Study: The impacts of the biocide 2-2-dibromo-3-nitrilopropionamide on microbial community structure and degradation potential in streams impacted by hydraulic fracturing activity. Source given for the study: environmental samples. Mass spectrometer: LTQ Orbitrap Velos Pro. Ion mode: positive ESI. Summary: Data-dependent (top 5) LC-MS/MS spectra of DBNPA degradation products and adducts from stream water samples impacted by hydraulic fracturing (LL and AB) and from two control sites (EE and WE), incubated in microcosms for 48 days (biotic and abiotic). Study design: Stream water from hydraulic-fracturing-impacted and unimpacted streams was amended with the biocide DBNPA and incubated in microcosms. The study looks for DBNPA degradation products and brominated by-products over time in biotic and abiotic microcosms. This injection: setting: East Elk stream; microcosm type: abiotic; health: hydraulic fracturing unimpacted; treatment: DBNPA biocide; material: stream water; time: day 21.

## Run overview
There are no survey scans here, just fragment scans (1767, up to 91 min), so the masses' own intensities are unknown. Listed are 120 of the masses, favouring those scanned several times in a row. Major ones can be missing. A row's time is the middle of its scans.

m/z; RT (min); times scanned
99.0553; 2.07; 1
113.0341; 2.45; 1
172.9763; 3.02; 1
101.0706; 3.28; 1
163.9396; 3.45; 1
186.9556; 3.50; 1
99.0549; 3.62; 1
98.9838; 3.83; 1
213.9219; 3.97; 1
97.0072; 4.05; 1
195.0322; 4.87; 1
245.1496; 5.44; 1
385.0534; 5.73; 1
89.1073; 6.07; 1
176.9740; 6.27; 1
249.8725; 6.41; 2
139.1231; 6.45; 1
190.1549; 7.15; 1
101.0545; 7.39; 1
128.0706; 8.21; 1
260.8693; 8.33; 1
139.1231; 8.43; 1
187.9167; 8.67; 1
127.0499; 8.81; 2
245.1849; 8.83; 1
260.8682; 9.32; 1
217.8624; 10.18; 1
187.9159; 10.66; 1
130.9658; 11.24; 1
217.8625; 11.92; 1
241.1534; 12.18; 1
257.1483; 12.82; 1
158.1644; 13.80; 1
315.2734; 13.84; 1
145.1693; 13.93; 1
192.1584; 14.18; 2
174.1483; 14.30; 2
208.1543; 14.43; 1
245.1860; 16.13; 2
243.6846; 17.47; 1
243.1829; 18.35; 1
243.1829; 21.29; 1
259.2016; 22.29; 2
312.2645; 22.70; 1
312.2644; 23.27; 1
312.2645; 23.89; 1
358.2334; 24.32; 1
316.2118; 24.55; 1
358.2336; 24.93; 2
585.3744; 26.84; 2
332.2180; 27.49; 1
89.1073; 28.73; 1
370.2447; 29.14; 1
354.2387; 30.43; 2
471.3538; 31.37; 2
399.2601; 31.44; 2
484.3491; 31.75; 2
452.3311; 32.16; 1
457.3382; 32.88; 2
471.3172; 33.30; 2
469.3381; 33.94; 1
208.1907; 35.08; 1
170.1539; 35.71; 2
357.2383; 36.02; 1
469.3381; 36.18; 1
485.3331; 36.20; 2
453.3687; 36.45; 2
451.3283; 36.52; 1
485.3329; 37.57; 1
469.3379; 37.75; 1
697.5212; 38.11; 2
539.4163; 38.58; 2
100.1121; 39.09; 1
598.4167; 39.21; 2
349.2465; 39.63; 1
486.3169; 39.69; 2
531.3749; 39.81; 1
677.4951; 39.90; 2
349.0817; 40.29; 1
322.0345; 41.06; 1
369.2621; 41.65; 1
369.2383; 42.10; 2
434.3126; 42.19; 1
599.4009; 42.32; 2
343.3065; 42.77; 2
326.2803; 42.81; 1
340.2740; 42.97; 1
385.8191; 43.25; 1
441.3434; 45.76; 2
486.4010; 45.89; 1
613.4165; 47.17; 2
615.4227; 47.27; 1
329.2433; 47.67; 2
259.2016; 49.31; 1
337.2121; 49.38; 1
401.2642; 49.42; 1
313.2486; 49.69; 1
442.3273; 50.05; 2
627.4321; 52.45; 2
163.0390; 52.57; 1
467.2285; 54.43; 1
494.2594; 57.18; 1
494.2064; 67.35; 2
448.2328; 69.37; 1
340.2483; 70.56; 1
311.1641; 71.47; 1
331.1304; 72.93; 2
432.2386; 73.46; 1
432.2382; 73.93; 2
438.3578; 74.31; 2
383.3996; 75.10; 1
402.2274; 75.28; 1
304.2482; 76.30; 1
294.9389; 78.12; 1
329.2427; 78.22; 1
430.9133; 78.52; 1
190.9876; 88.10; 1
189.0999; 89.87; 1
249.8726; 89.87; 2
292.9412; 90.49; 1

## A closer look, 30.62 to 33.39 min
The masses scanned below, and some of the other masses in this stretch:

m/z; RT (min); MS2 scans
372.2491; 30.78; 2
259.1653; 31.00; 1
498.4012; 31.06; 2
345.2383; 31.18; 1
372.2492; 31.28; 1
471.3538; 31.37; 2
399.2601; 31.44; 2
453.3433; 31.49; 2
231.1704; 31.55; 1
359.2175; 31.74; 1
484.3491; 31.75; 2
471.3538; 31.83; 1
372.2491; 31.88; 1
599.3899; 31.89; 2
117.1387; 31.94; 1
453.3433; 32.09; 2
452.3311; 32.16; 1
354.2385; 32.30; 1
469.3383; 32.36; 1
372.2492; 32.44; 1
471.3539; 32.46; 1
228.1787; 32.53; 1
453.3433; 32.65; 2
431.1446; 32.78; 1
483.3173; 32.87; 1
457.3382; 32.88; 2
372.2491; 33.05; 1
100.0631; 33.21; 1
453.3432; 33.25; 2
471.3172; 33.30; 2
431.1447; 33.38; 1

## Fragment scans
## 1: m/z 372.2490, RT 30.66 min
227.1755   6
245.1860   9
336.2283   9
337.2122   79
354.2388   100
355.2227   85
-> Ion C18H34N3O5+, likely [M+H]+ of C18H33N3O5; structure open. (p = 0.78).
Fragment ions:
- 355.2227: C18H31N2O5+ (NH3 lost)
- 354.2388: C18H32N3O4+ (H2O lost)
- 337.2122: C18H29N2O4+ (H2O + NH3 lost)
- 336.2283: C18H30N3O3+ (2 H2O lost)
- 245.1860: C12H25N2O3+ (C6H9NO2 lost)
- 227.1755: C12H23N2O2+ (C6H11NO3 lost)

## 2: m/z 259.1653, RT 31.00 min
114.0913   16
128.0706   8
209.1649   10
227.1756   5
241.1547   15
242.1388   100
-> Ion C12H23N2O4+, likely [M+H]+ of C12H22N2O4; structure open. (p = 0.93).
Structure candidates for C12H22N2O4 [M+H]+, most likely first:
- NC(=O)CCCCC(=O)NCCCCCC(=O)O (in silico) 0.12
- other 0.88
Fragment ions:
- 242.1388: C12H20NO4+ (NH3 lost)
- 241.1547: C12H21N2O3+ (H2O lost)
- 128.0706: C6H10NO2+ (C6H13NO2 lost)
- 114.0913: C6H12NO+ (C6H11NO3 lost)

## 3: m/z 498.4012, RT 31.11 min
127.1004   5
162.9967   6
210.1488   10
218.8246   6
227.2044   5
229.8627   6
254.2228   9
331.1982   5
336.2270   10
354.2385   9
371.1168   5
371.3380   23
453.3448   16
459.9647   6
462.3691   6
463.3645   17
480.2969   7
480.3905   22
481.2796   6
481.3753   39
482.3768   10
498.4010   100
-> Ion formula probably C26H52N5O4+. (p = 0.81).
Fragment ions:
- 498.4010: precursor
- 481.3753: C26H49N4O4+ (NH3 lost)
- 480.3905: C26H50N5O3+ (H2O lost)
- 463.3645: C26H47N4O3+ (H2O + NH3 lost)
- 453.3448: C24H45N4O4+ (C2H7N lost)
- 371.3380: C20H43N4O2+ (C6H9NO2 lost)
- 354.2385: C18H32N3O4+ (C8H20N2 lost)
- 254.2228: C14H28N3O+
- 210.1488: C12H20NO2+

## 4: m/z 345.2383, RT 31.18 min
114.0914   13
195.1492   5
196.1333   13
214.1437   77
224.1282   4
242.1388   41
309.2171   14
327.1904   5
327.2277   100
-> Ion C17H33N2O5+, likely [M+H]+ of C17H32N2O5; structure open. (p = 0.92).
Fragment ions:
- 327.2277: C17H31N2O4+ (H2O lost)
- 309.2171: C17H29N2O3+ (2 H2O lost)
- 242.1388: C12H20NO4+ (C5H13NO lost)
- 214.1437: C11H20NO3+ (C6H13NO2 lost)
- 196.1333: C11H18NO2+ (C6H15NO3 lost)
- 195.1492: C11H19N2O+ (C6H14O4 lost)
- 114.0914: C6H12NO+

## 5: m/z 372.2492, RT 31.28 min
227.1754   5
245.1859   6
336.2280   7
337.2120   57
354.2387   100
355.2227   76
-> Ion C18H34N3O5+, likely [M+H]+ of C18H33N3O5; structure open. (p = 0.78).
Fragment ions:
- 355.2227: C18H31N2O5+ (NH3 lost)
- 354.2387: C18H32N3O4+ (H2O lost)
- 337.2120: C18H29N2O4+ (H2O + NH3 lost)
- 336.2280: C18H30N3O3+ (2 H2O lost)
- 245.1859: C12H25N2O3+ (C6H9NO2 lost)
- 227.1754: C12H23N2O2+ (C6H11NO3 lost)

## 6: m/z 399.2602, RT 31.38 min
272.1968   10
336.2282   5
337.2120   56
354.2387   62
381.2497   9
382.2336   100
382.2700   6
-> Ion C19H35N4O5+, likely [M+H]+ of C19H34N4O5; structure open. (p = 0.91). Likely class: Carboxylic acids and derivatives.
Fragment ions:
- 382.2336: C19H32N3O5+ (NH3 lost)
- 381.2497: C19H33N4O4+ (H2O lost)
- 354.2387: C18H32N3O4+ (CH3NO lost)
- 337.2120: C18H29N2O4+ (CH6N2O lost)
- 336.2282: C18H30N3O3+ (CH5NO2 lost)
- 272.1968: C13H26N3O3+ (C6H9NO2 lost)

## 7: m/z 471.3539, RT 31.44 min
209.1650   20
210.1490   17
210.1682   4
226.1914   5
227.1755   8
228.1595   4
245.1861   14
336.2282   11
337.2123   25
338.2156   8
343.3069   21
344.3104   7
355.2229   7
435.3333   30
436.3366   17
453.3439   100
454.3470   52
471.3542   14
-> Likely NCCCCCCNC(=O)CCCCC(=O)NCCCCCCNC(=O)CCCCC(=O)O (C24H46N4O5, [M+H]+). (p = 0.73). Likely class: Fatty Acyls.
Structure candidates for C24H46N4O5 [M+H]+, most likely first:
- NCCCCCCNC(=O)CCCCC(=O)NCCCCCCNC(=O)CCCCC(=O)O 0.73
- other 0.27
Fragment ions:
- 471.3542: precursor
- 453.3439: C24H45N4O4+ (H2O lost)
- 435.3333: C24H43N4O3+ (2 H2O lost)
- 355.2229: C18H31N2O5+ (piece *C(=O)CCCCC(=O)NCCCCCCNC(=O)CCCCC(=O)O)
- 343.3069: C18H39N4O2+ (piece *NCCCCCCNC(=O)CCCCC(=O)NCCCCCCN)
- 336.2282: C20H32O4+•
- 245.1861: C12H25N2O3+ (piece *NCCCCCCNC(=O)CCCCC(=O)O)
- 228.1595: C12H22NO3+ (piece *CCCCCCNC(=O)CCCCC(=O)O)
- 227.1755: C12H23N2O2+ (piece *C(=O)CCCCC(=O)NCCCCCCN)
- 226.1914: C12H24N3O+
- 210.1490: C12H20NO2+
- 209.1650: C12H21N2O+

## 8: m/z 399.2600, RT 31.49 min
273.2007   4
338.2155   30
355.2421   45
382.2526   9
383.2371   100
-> Ion formula C19H35N4O5+; adduct and structure open. This scan alone may not settle the call. Some main peaks are unassigned, so the spectrum may be mixed.

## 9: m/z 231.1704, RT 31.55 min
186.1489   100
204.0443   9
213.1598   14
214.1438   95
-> Ion formula C11H23N2O3+; adduct and structure open. (p = 0.97).
Fragment ions:
- 214.1438: C11H20NO3+ (NH3 lost)
- 213.1598: C11H21N2O2+ (H2O lost)
- 186.1489: C10H20NO2+ (CH3NO lost)

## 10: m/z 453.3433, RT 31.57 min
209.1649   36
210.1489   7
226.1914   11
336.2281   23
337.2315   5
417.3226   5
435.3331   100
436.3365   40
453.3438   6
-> Ion formula C24H45N4O4+; adduct and structure open. (p = 1.00). Likely class: Lactams.
Fragment ions:
- 453.3438: precursor
- 435.3331: C24H43N4O3+ (H2O lost)
- 417.3226: C24H41N4O2+ (2 H2O lost)
- 336.2281: C18H30N3O3+ (C6H15NO lost)
- 226.1914: C12H24N3O+
- 210.1489: C12H20NO2+
- 209.1649: C12H21N2O+

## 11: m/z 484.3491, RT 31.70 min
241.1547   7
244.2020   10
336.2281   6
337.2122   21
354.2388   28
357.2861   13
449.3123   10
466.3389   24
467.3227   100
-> Ion C24H46N5O5+, likely [M+H]+ of C24H45N5O5; structure open. (p = 0.99).
Fragment ions:
- 467.3227: C24H43N4O5+ (NH3 lost)
- 466.3389: C24H44N5O4+ (H2O lost)
- 449.3123: C24H41N4O4+ (H2O + NH3 lost)
- 357.2861: C18H37N4O3+ (C6H9NO2 lost)
- 354.2388: C18H32N3O4+ (C6H14N2O lost)
- 337.2122: C18H29N2O4+ (C6H17N3O lost)
- 336.2281: C18H30N3O3+ (C6H16N2O2 lost)
- 244.2020: C12H26N3O2+
- 241.1547: C12H21N2O3+

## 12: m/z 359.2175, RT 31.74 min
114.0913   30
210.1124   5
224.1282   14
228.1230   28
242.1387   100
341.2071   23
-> Level 4: C17H30N2O6 | [M+H]+.
Fragment ions:
- 341.2071: C17H29N2O5+ (H2O lost)
- 242.1387: C12H20NO4+ (C5H11NO2 lost)
- 228.1230: C11H18NO4+ (C6H13NO2 lost)
- 224.1282: C12H18NO3+ (C5H13NO3 lost)
- 210.1124: C11H16NO3+ (C6H15NO3 lost)
- 114.0913: C6H12NO+

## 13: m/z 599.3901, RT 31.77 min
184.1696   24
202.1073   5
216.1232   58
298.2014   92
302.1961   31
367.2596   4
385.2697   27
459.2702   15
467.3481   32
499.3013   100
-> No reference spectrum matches. Candidate ion formulas, none certain: C31H55N2O9+ 0.13. Precursor loses C5H8O4 to 467.3481.

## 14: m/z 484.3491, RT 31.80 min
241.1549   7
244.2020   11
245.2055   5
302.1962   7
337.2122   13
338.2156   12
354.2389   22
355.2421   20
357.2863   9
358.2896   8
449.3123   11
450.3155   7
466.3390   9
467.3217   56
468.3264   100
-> Ion C24H46N5O5+, likely [M+H]+ of C24H45N5O5; structure open.

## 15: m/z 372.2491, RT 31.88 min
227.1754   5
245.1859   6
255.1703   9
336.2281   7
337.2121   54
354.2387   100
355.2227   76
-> Ion C18H34N3O5+, likely [M+H]+ of C18H33N3O5; structure open. (p = 0.78).
Fragment ions:
- 355.2227: C18H31N2O5+ (NH3 lost)
- 354.2387: C18H32N3O4+ (H2O lost)
- 337.2121: C18H29N2O4+ (H2O + NH3 lost)
- 336.2281: C18H30N3O3+ (2 H2O lost)
- 255.1703: C13H23N2O3+ (C5H11NO2 lost)
- 245.1859: C12H25N2O3+ (C6H9NO2 lost)
- 227.1754: C12H23N2O2+ (C6H11NO3 lost)

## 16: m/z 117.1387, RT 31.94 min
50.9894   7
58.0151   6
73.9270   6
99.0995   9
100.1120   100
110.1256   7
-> Ion C6H17N2+, likely [M+H]+ of C6H16N2; structure open. (p = 0.99). Likely class: Organonitrogen compounds.
Structure candidates for C6H16N2 [M+H]+, most likely first:
- 1,6-Hexanediamine, NCCCCCCN 0.48
- 2-ethylbutane-1,3-diamine, CCC(CN)C(C)N 0.05
- N',N'-diethylethane-1,2-diamine, CCN(CC)CCN 0.05
- other 0.42
Fragment ions:
- 100.1120: C6H14N+ (NH3 lost)

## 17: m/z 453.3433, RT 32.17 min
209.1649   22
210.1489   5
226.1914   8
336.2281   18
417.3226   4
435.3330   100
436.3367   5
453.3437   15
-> [M+H]+ of C24H44N4O4; best candidate, uncertain: O=C1CCCCC(=O)NCCCCCCNC(=O)CCCCC(=O)NCCCCCCN1. (p = 0.65). Likely class: Lactams.
Structure candidates for C24H44N4O4 [M+H]+, most likely first:
- O=C1CCCCC(=O)NCCCCCCNC(=O)CCCCC(=O)NCCCCCCN1 0.65
- O=C1CCCCCNC(=O)CCCCCNC(=O)CCCCCNC(=O)CCCCCN1 0.08
- other 0.27
Fragment ions:
- 453.3437: precursor
- 435.3330: C24H43N4O3+ (H2O lost)
- 417.3226: C24H41N4O2+ (2 H2O lost)
- 336.2281: C18H30N3O3+ (C6H15NO lost)
- 226.1914: C12H24N3O+
- 210.1489: C12H20NO2+
- 209.1649: C12H21N2O+

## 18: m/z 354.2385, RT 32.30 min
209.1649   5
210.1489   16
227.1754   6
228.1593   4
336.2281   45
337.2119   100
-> Ion formula C18H32N3O4+; adduct and structure open. (p = 1.00).
Fragment ions:
- 337.2119: C18H29N2O4+ (NH3 lost)
- 336.2281: C18H30N3O3+ (H2O lost)
- 228.1593: C12H22NO3+ (C6H10N2O lost)
- 227.1754: C12H23N2O2+ (C6H9NO2 lost)
- 210.1489: C12H20NO2+ (C6H12N2O2 lost)
- 209.1649: C12H21N2O+ (C6H11NO3 lost)

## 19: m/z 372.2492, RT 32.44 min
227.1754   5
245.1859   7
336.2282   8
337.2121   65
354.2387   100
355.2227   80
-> Ion C18H34N3O5+, likely [M+H]+ of C18H33N3O5; structure open. (p = 0.78).
Fragment ions:
- 355.2227: C18H31N2O5+ (NH3 lost)
- 354.2387: C18H32N3O4+ (H2O lost)
- 337.2121: C18H29N2O4+ (H2O + NH3 lost)
- 336.2282: C18H30N3O3+ (2 H2O lost)
- 245.1859: C12H25N2O3+ (C6H9NO2 lost)
- 227.1754: C12H23N2O2+ (C6H11NO3 lost)

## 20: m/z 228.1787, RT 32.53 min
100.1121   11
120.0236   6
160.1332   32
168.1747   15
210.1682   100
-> Ion formula probably C12H23N2O2+. What was isolated is the M+1 isotope of that ion.

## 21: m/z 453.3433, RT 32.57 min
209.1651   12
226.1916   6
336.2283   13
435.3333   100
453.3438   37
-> [M+H]+ of C24H44N4O4; best candidate, uncertain: O=C1CCCCC(=O)NCCCCCCNC(=O)CCCCC(=O)NCCCCCCN1. (p = 0.64). Likely class: Lactams.
Structure candidates for C24H44N4O4 [M+H]+, most likely first:
- O=C1CCCCC(=O)NCCCCCCNC(=O)CCCCC(=O)NCCCCCCN1 0.64
- O=C1CCCCCNC(=O)CCCCCNC(=O)CCCCCNC(=O)CCCCCN1 0.08
- other 0.28
Fragment ions:
- 453.3438: precursor
- 435.3333: C24H43N4O3+ (H2O lost)
- 336.2283: C18H30N3O3+ (C6H15NO lost)
- 226.1916: C12H24N3O+
- 209.1651: C12H21N2O+

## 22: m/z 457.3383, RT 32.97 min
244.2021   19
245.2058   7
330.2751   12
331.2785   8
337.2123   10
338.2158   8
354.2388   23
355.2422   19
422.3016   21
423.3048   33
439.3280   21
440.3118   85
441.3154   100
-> Ion C23H45N4O5+, likely [M+H]+ of C23H44N4O5; structure open. (p = 0.84).
Fragment ions:
- 440.3118: C23H42N3O5+ (NH3 lost)
- 439.3280: C23H43N4O4+ (H2O lost)
- 422.3016: C23H40N3O4+ (H2O + NH3 lost)
- 354.2388: C18H32N3O4+ (C5H13NO lost)
- 330.2751: C17H36N3O3+ (C6H9NO2 lost)
- 244.2021: C12H26N3O2+

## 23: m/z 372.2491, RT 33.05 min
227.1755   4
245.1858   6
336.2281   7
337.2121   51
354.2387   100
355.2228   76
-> Ion C18H34N3O5+, likely [M+H]+ of C18H33N3O5; structure open. (p = 0.78).
Fragment ions:
- 355.2228: C18H31N2O5+ (NH3 lost)
- 354.2387: C18H32N3O4+ (H2O lost)
- 337.2121: C18H29N2O4+ (H2O + NH3 lost)
- 336.2281: C18H30N3O3+ (2 H2O lost)
- 245.1858: C12H25N2O3+ (C6H9NO2 lost)
- 227.1755: C12H23N2O2+ (C6H11NO3 lost)

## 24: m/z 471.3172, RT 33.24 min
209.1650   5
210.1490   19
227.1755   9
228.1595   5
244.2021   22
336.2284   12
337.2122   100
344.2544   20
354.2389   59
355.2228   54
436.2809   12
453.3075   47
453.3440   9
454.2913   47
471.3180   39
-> Ion C23H43N4O6+, likely [M+H]+ of C23H42N4O6; structure open. (p = 0.97). Likely class: Carboxylic acids and derivatives.
Fragment ions:
- 471.3180: precursor
- 454.2913: C23H40N3O6+ (NH3 lost)
- 453.3075: C23H41N4O5+ (H2O lost)
- 436.2809: C23H38N3O5+ (H2O + NH3 lost)
- 355.2228: C18H31N2O5+ (C5H12N2O lost)
- 354.2389: C18H32N3O4+ (C5H11NO2 lost)
- 344.2544: C17H34N3O4+ (C6H9NO2 lost)
- 337.2122: C18H29N2O4+ (C5H14N2O2 lost)
- 336.2284: C18H30N3O3+ (C5H13NO3 lost)
- 244.2021: C12H26N3O2+
- 228.1595: C12H22NO3+
- 227.1755: C12H23N2O2+
- 210.1490: C12H20NO2+
- 209.1650: C12H21N2O+

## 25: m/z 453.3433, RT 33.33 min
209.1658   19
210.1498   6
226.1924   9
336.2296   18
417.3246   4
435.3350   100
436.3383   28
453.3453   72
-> [M+H]+ of C24H44N4O4; best candidate, uncertain: O=C1CCCCC(=O)NCCCCCCNC(=O)CCCCC(=O)NCCCCCCN1. (p = 0.65). Likely class: Lactams.
Structure candidates for C24H44N4O4 [M+H]+, most likely first:
- O=C1CCCCC(=O)NCCCCCCNC(=O)CCCCC(=O)NCCCCCCN1 0.65
- O=C1CCCCCNC(=O)CCCCCNC(=O)CCCCCNC(=O)CCCCCN1 0.08
- other 0.27
Fragment ions:
- 453.3453: precursor
- 435.3350: C24H43N4O3+ (H2O lost)
- 417.3246: C24H41N4O2+ (2 H2O lost)
- 226.1924: C12H24N3O+
- 210.1498: C12H20NO2+
- 209.1658: C12H21N2O+

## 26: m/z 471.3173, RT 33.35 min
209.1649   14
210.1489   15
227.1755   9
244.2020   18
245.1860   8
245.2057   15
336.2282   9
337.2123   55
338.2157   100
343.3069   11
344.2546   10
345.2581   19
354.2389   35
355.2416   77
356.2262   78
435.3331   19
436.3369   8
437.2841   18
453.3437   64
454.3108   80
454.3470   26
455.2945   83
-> Ion formula C23H43N4O6+; adduct and structure open. This scan alone may not settle the call.

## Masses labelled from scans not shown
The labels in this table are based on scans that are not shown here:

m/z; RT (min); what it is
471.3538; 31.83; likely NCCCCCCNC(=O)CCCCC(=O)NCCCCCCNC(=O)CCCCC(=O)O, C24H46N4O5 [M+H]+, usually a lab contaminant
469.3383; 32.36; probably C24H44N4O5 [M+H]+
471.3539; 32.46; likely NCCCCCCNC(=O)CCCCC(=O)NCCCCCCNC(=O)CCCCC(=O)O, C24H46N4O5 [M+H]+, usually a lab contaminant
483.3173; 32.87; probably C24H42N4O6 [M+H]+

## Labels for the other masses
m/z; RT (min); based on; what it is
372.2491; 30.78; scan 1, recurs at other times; probably C18H33N3O5 [M+H]+ (perhaps background, or a peak's tail)
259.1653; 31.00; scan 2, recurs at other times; probably C12H22N2O4 [M+H]+ (perhaps background, or a peak's tail)
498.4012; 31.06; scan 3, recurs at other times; tentatively C26H52N5O4+ (perhaps background, or a peak's tail)
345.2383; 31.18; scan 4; probably C17H32N2O5 [M+H]+
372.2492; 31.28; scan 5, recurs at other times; probably C18H33N3O5 [M+H]+ (perhaps background, or a peak's tail)
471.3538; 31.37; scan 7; likely NCCCCCCNC(=O)CCCCC(=O)NCCCCCCNC(=O)CCCCC(=O)O, C24H46N4O5 [M+H]+, usually a lab contaminant
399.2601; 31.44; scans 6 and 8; probably C19H34N4O5 [M+H]+
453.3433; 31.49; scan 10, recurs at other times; C24H45N4O4+ (perhaps background, or a peak's tail)
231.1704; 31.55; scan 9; C11H23N2O3+
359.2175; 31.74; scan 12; probably C17H30N2O6 [M+H]+
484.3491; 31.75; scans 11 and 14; probably C24H45N5O5 [M+H]+
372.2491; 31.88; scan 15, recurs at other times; probably C18H33N3O5 [M+H]+ (perhaps background, or a peak's tail)
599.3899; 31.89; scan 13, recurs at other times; unknown (perhaps background, or a peak's tail)
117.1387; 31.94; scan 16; probably C6H16N2 [M+H]+
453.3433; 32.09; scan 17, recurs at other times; tentatively O=C1CCCCC(=O)NCCCCCCNC(=O)CCCCC(=O)NCCCCCCN1, C24H44N4O4 [M+H]+, usually a lab contaminant (perhaps background, or a peak's tail)
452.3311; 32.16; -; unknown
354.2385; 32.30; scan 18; C18H32N3O4+
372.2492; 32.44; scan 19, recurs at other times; probably C18H33N3O5 [M+H]+ (perhaps background, or a peak's tail)
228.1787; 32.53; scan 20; perhaps an isotope peak of C12H23N2O2+
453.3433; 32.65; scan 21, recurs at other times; tentatively O=C1CCCCC(=O)NCCCCCCNC(=O)CCCCC(=O)NCCCCCCN1, C24H44N4O4 [M+H]+, usually a lab contaminant (perhaps background, or a peak's tail)
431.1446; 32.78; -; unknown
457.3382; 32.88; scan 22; probably C23H44N4O5 [M+H]+
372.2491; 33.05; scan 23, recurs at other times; probably C18H33N3O5 [M+H]+ (perhaps background, or a peak's tail)
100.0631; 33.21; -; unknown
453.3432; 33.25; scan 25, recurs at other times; tentatively O=C1CCCCC(=O)NCCCCCCNC(=O)CCCCC(=O)NCCCCCCN1, C24H44N4O4 [M+H]+, usually a lab contaminant (perhaps background, or a peak's tail)
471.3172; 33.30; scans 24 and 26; probably C23H42N4O6 [M+H]+
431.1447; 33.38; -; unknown